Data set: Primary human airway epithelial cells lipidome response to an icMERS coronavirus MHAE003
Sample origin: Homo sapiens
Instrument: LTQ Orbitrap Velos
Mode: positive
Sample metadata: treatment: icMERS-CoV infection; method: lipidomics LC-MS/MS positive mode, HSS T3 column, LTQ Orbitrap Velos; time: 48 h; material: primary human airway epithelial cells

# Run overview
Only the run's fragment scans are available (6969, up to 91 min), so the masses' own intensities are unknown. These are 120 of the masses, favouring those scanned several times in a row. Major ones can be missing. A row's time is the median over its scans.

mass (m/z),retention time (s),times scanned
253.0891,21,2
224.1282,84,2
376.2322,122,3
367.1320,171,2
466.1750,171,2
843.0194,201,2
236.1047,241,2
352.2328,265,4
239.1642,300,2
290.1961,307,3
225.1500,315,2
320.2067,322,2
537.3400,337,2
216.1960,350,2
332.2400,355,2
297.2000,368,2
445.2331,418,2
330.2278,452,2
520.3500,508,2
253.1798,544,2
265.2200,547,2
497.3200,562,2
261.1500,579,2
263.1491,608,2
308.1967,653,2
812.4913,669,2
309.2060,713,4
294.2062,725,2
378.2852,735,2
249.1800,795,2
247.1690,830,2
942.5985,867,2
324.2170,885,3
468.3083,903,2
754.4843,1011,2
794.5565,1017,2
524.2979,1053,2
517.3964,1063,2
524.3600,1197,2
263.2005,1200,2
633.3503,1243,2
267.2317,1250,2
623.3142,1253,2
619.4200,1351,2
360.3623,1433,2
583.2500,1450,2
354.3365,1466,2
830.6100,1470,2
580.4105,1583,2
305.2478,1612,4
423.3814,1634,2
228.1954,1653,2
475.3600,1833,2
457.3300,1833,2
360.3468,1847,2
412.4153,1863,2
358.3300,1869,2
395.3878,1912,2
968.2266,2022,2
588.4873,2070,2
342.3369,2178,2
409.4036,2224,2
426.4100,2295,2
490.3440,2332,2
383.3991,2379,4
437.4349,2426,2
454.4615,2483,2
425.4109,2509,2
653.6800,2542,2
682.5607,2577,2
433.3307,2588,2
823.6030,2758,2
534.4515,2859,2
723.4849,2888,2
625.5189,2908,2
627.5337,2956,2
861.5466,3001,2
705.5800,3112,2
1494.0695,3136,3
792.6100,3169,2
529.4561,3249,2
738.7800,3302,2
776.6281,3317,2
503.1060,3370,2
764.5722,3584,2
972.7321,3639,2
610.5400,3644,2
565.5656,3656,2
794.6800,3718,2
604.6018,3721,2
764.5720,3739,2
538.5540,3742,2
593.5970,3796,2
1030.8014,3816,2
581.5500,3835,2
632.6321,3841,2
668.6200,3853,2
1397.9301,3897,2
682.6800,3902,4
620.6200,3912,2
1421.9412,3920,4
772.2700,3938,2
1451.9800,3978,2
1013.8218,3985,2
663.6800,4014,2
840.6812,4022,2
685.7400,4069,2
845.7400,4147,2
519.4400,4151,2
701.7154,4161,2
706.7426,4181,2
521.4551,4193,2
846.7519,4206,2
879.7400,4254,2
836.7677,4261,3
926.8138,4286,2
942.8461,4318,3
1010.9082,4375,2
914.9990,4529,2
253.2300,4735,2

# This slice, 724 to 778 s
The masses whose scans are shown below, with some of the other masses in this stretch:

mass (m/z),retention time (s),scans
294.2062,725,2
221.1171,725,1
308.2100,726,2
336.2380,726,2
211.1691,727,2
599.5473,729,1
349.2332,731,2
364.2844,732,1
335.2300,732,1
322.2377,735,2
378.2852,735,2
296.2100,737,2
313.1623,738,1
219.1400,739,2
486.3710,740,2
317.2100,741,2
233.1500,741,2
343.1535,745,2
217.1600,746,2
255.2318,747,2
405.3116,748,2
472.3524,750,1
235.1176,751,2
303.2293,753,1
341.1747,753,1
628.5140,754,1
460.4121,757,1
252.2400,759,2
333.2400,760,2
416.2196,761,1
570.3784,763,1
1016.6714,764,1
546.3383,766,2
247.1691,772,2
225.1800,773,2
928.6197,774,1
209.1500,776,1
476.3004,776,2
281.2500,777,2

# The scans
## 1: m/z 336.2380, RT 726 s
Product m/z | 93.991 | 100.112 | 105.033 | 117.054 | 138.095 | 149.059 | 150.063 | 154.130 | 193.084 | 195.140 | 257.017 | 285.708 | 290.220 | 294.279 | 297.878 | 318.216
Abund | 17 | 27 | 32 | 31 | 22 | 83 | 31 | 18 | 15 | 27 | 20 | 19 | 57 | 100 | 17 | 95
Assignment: Low-mass fragments fit 117.054 C5H9O3+, 100.112 C6H14N+. No formula scored well. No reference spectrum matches.

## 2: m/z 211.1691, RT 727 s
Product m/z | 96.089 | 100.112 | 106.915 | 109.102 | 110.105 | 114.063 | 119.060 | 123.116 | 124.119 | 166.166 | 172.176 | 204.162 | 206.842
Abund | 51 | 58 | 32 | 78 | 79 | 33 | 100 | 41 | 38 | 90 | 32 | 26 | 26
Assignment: Composition C13H23O2+; not identified further. This scan alone may not settle the call. Some main peaks are unassigned, so the spectrum may be mixed.

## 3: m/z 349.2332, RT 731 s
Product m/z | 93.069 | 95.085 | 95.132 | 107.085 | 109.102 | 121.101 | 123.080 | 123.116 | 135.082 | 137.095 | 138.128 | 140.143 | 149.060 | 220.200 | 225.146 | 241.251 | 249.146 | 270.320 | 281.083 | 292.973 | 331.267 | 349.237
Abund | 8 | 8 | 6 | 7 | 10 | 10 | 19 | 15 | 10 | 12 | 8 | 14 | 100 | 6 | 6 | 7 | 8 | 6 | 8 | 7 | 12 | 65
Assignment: Low-mass fragments fit 140.143 C9H18N+, 138.128 C9H16N+, 123.116 C9H15+, 123.080 C8H11O+, 121.101 C9H13+, 109.102 C8H13+, 107.085 C8H11+, 95.085 C7H11+, 93.069 C7H9+. No formula scored well. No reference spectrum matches.

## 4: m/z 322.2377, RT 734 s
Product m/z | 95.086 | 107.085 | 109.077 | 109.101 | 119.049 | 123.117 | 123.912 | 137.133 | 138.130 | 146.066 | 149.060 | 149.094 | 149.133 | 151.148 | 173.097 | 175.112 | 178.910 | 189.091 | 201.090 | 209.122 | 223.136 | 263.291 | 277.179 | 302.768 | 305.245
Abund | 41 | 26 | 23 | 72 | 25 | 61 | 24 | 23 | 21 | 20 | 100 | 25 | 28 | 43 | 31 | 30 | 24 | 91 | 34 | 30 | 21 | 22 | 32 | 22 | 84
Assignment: Low-mass fragments fit 151.148 C11H19+, 149.133 C11H17+, 137.133 C10H17+, 123.117 C9H15+, 109.101 C8H13+, 109.077 C6H9N2+, 107.085 C8H11+, 95.086 C7H11+. No formula scored well. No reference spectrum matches.

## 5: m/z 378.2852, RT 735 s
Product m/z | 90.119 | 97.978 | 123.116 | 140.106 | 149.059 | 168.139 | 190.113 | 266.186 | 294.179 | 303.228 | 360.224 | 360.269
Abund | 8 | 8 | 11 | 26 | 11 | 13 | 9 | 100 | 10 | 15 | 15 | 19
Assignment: Low-mass fragments fit 168.139 C10H18NO+, 123.116 C9H15+. No formula scored well. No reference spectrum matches.

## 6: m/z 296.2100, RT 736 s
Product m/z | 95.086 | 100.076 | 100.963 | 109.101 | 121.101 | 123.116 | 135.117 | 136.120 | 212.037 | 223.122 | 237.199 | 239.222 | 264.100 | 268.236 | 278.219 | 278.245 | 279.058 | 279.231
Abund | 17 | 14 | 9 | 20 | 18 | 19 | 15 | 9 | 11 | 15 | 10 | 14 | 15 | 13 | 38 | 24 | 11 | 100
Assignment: Low-mass fragments fit 135.117 C10H15+, 123.116 C9H15+, 121.101 C9H13+, 109.101 C8H13+, 95.086 C7H11+. No formula scored well. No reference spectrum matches.

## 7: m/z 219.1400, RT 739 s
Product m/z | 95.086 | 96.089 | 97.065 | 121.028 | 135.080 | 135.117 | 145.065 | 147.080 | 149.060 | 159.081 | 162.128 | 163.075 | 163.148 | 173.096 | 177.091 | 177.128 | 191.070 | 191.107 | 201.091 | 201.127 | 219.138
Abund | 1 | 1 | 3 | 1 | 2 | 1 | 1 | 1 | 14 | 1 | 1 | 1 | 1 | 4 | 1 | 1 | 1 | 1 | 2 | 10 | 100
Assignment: Likely formula C14H18O2 ([M+H]+, ion C14H19O2+). Estimated probability 0.79.
Peak formulas, by exact mass:
219.138 C14H19O2+ precursor
201.127 C14H17O+ loss of H2O
191.107 C12H15O2+ loss of C2H4
177.128 C12H17O+ loss of C2H2O
177.091 C11H13O2+ loss of C3H6
173.096 C12H13O+ loss of C2H6O
163.148 C12H19+ loss of C2O2
163.075 C10H11O2+ loss of C4H8
159.081 C11H11O+ loss of C3H8O
149.060 C9H9O2+ loss of C5H10
147.080 C10H11O+ loss of C4H8O
145.065 C10H9O+ loss of C4H10O
135.080 C9H11O+ loss of C5H8O
121.028 C7H5O2+ loss of C7H14
97.065 C6H9O+ loss of C8H10O
95.086 C7H11+ loss of C7H8O2

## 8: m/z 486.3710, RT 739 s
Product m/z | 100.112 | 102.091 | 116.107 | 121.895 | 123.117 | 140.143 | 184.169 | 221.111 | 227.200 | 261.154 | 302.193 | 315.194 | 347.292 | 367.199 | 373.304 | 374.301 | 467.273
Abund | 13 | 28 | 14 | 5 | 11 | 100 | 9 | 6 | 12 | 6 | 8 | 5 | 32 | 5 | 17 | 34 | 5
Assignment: Low-mass fragments fit 140.143 C9H18N+, 123.117 C9H15+, 116.107 C6H14NO+, 102.091 C5H12NO+, 100.112 C6H14N+. No formula scored well. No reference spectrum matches.

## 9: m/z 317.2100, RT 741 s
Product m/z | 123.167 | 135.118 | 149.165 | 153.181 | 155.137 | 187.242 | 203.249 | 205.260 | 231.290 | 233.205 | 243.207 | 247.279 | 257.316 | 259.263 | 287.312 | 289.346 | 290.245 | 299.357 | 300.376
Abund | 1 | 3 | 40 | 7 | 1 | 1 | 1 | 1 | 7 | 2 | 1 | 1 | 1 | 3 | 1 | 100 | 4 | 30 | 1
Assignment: Composition C20H29O3+; not identified further. This scan alone may not settle the call. Some main peaks are unassigned, so the spectrum may be mixed.

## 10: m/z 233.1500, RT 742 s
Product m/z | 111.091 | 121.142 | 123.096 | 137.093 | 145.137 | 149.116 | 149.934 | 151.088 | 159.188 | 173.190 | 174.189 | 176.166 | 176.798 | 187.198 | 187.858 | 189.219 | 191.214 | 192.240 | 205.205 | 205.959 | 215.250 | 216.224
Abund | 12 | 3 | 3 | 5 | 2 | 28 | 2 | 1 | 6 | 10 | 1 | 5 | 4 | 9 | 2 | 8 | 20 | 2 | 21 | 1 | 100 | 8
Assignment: Tentative composition C13H22NaO2+. This ion alone may not settle the call. Some main peaks are unassigned, so the spectrum may be mixed.

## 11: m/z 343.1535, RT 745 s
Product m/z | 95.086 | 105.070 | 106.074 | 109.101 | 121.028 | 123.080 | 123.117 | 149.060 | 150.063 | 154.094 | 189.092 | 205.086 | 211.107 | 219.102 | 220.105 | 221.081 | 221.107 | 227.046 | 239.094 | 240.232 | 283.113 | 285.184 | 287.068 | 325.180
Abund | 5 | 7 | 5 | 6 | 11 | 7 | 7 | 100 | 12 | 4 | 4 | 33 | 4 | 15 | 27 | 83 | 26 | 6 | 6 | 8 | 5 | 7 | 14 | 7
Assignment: Likely calcium adduct ion: CaC14H27N2O5+. Estimated probability 0.51.

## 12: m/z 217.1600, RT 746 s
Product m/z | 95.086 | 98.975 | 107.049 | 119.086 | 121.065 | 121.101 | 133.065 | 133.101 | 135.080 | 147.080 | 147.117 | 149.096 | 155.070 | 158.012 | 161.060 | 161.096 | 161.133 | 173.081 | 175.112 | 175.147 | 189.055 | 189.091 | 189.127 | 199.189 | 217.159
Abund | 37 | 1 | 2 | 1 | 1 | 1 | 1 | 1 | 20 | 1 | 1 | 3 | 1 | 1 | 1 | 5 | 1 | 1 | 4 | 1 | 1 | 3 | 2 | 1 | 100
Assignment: Likely formula C15H20O ([M+H]+, ion C15H21O+). Estimated probability 0.85.
Peak formulas, by exact mass:
217.159 C15H21O+ precursor
189.127 C13H17O+ loss of C2H4
175.112 C12H15O+ loss of C3H6
161.096 C11H13O+ loss of C4H8
149.096 C10H13O+ loss of C5H8
135.080 C9H11O+ loss of C6H10
107.049 C7H7O+ loss of C8H14
95.086 C7H11+ loss of C8H10O

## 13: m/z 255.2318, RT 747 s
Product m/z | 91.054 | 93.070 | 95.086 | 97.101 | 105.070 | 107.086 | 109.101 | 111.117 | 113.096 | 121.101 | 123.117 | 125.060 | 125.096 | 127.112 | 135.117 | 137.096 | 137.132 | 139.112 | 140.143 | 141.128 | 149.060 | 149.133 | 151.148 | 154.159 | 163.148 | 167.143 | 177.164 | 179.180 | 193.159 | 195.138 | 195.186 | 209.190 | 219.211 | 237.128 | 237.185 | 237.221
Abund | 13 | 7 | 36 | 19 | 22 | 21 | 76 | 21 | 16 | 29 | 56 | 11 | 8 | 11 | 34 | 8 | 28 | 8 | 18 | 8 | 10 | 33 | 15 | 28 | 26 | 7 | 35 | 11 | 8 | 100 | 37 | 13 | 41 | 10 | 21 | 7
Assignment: Tentative composition C16H31O2+. Estimated probability 0.73.
Peak formulas, by exact mass:
237.221 C16H29O+ loss of H2O
219.211 C16H27+ loss of 2 H2O
209.190 C14H25O+ loss of C2H6O
193.159 C13H21O+
179.180 C13H23+ loss of C3H8O2
177.164 C13H21+
167.143 C11H19O+ loss of C5H12O
151.148 C11H19+ loss of C5H12O2
141.128 C9H17O+ loss of C7H14O
139.112 C9H15O+ loss of C7H16O
137.132 C10H17+ loss of C6H14O2
137.096 C9H13O+
135.117 C10H15+
127.112 C8H15O+ loss of C8H16O
125.096 C8H13O+ loss of C8H18O
123.117 C9H15+ loss of C7H16O2
121.101 C9H13+
113.096 C7H13O+ loss of C9H18O
111.117 C8H15+ loss of C8H16O2
109.101 C8H13+ loss of C8H18O2
107.086 C8H11+
105.070 C8H9+
97.101 C7H13+ loss of C9H18O2
95.086 C7H11+ loss of C9H20O2
93.070 C7H9+
91.054 C7H7+

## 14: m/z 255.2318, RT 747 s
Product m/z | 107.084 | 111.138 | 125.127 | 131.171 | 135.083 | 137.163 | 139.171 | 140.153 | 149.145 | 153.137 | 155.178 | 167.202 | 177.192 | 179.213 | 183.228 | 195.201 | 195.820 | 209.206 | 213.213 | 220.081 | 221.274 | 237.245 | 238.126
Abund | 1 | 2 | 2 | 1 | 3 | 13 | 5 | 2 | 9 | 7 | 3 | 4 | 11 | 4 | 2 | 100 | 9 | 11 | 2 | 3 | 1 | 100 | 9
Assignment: Tentative composition C16H31O2+. This scan alone may not settle the call. Some main peaks are unassigned, so the spectrum may be mixed.

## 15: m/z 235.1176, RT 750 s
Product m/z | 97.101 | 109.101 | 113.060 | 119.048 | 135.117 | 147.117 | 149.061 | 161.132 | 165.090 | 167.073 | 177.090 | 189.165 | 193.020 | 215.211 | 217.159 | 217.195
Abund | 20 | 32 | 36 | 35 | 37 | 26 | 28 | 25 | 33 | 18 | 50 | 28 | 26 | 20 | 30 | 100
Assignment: Low-mass fragments fit 97.101 C7H13+. No formula scored well. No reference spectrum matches.

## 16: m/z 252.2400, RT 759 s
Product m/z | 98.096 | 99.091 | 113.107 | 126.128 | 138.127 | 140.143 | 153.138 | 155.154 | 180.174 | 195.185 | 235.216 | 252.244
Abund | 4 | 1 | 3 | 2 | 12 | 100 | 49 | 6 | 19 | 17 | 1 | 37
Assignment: Likely formula C15H29N3 ([M+H]+, ion C15H30N3+). Estimated probability 0.76.
Peak formulas, by exact mass:
252.244 C15H30N3+ precursor
195.185 C12H23N2+ loss of C3H7N
180.174 C12H22N+ loss of C3H8N2
155.154 C9H19N2+ loss of C6H11N
153.138 C9H17N2+ loss of C6H13N
140.143 C9H18N+ loss of C6H12N2
138.127 C9H16N+ loss of C6H14N2
98.096 C6H12N+ loss of C9H18N2

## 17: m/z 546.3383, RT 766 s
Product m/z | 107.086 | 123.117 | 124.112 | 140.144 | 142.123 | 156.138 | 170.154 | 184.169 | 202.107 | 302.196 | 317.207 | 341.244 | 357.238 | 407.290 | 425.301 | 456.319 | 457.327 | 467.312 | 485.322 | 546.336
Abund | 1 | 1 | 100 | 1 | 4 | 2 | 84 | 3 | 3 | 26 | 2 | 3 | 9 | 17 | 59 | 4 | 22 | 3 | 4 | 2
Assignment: Low-mass fragments fit 124.112 C8H14N+. Formula candidates: C29H49NNaO7+ 0.16. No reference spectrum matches.

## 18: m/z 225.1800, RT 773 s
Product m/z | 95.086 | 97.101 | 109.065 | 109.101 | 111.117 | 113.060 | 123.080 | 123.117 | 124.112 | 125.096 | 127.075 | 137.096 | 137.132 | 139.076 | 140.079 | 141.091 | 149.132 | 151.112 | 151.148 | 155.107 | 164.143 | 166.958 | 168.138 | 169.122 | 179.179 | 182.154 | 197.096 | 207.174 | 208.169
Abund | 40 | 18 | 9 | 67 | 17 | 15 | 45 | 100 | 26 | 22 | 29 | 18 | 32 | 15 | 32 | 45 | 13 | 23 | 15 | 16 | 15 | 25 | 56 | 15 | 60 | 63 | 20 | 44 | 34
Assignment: No formula scored well. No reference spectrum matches.

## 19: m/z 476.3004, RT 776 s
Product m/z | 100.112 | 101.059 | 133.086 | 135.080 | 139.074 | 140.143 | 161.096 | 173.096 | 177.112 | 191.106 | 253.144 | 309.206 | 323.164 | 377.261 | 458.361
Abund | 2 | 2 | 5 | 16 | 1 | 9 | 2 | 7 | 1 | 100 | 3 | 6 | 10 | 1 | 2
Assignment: Likely CCCCOCCOCC(O)COc1ccc(C(C)(C)c2ccc(OCC3CO3)cc2)cc1 (C27H38O6, [M+NH4]+). Estimated probability 0.76. Class: Benzene and substituted derivatives.
Peak formulas, by exact mass:
309.206 C18H29O4+ (piece *C(C)(C)c1ccc(OCC(O)COCCOCCCC)cc1)
191.106 C12H15O2+ (piece *C(C)(C)c1ccc(OCC2CO2)cc1)
173.096 C12H13O+
135.080 C9H11O+
Candidates for C27H38O6 [M+NH4]+, with the chance of each:
76% CCCCOCCOCC(O)COc1ccc(C(C)(C)c2ccc(OCC3CO3)cc2)cc1
24% other

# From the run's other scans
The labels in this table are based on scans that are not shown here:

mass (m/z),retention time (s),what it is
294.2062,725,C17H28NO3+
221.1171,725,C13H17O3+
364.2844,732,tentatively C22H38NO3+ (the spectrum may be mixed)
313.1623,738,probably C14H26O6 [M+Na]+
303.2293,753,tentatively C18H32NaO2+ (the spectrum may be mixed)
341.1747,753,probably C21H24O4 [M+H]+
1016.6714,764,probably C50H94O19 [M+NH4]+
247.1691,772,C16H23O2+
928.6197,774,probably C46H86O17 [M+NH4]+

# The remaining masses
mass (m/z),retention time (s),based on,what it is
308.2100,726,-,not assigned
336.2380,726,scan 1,not assigned
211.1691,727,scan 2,probably C13H23O2+ (the spectrum may be mixed)
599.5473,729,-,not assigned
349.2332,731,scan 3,not assigned
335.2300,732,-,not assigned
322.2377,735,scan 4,not assigned
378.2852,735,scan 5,not assigned
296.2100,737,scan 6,not assigned
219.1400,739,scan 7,probably C14H18O2 [M+H]+
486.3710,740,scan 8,not assigned
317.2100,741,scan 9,probably C20H29O3+ (the spectrum may be mixed)
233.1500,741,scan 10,tentatively C13H22NaO2+ (the spectrum may be mixed)
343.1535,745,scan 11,probably a calcium adduct ion
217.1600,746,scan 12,probably C15H20O [M+H]+
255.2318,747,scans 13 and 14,tentatively C16H31O2+
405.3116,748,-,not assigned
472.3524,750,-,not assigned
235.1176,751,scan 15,not assigned
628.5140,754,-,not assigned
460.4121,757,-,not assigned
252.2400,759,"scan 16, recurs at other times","probably C15H29N3 [M+H]+ (perhaps background, or a peak's tail)"
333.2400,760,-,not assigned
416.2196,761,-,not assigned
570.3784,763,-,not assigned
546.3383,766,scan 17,not assigned
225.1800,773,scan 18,not assigned
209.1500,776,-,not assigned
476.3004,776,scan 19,"likely CCCCOCCOCC(O)COc1ccc(C(C)(C)c2ccc(OCC3CO3)cc2)cc1, C27H38O6 [M+NH4]+, usually a lab contaminant"
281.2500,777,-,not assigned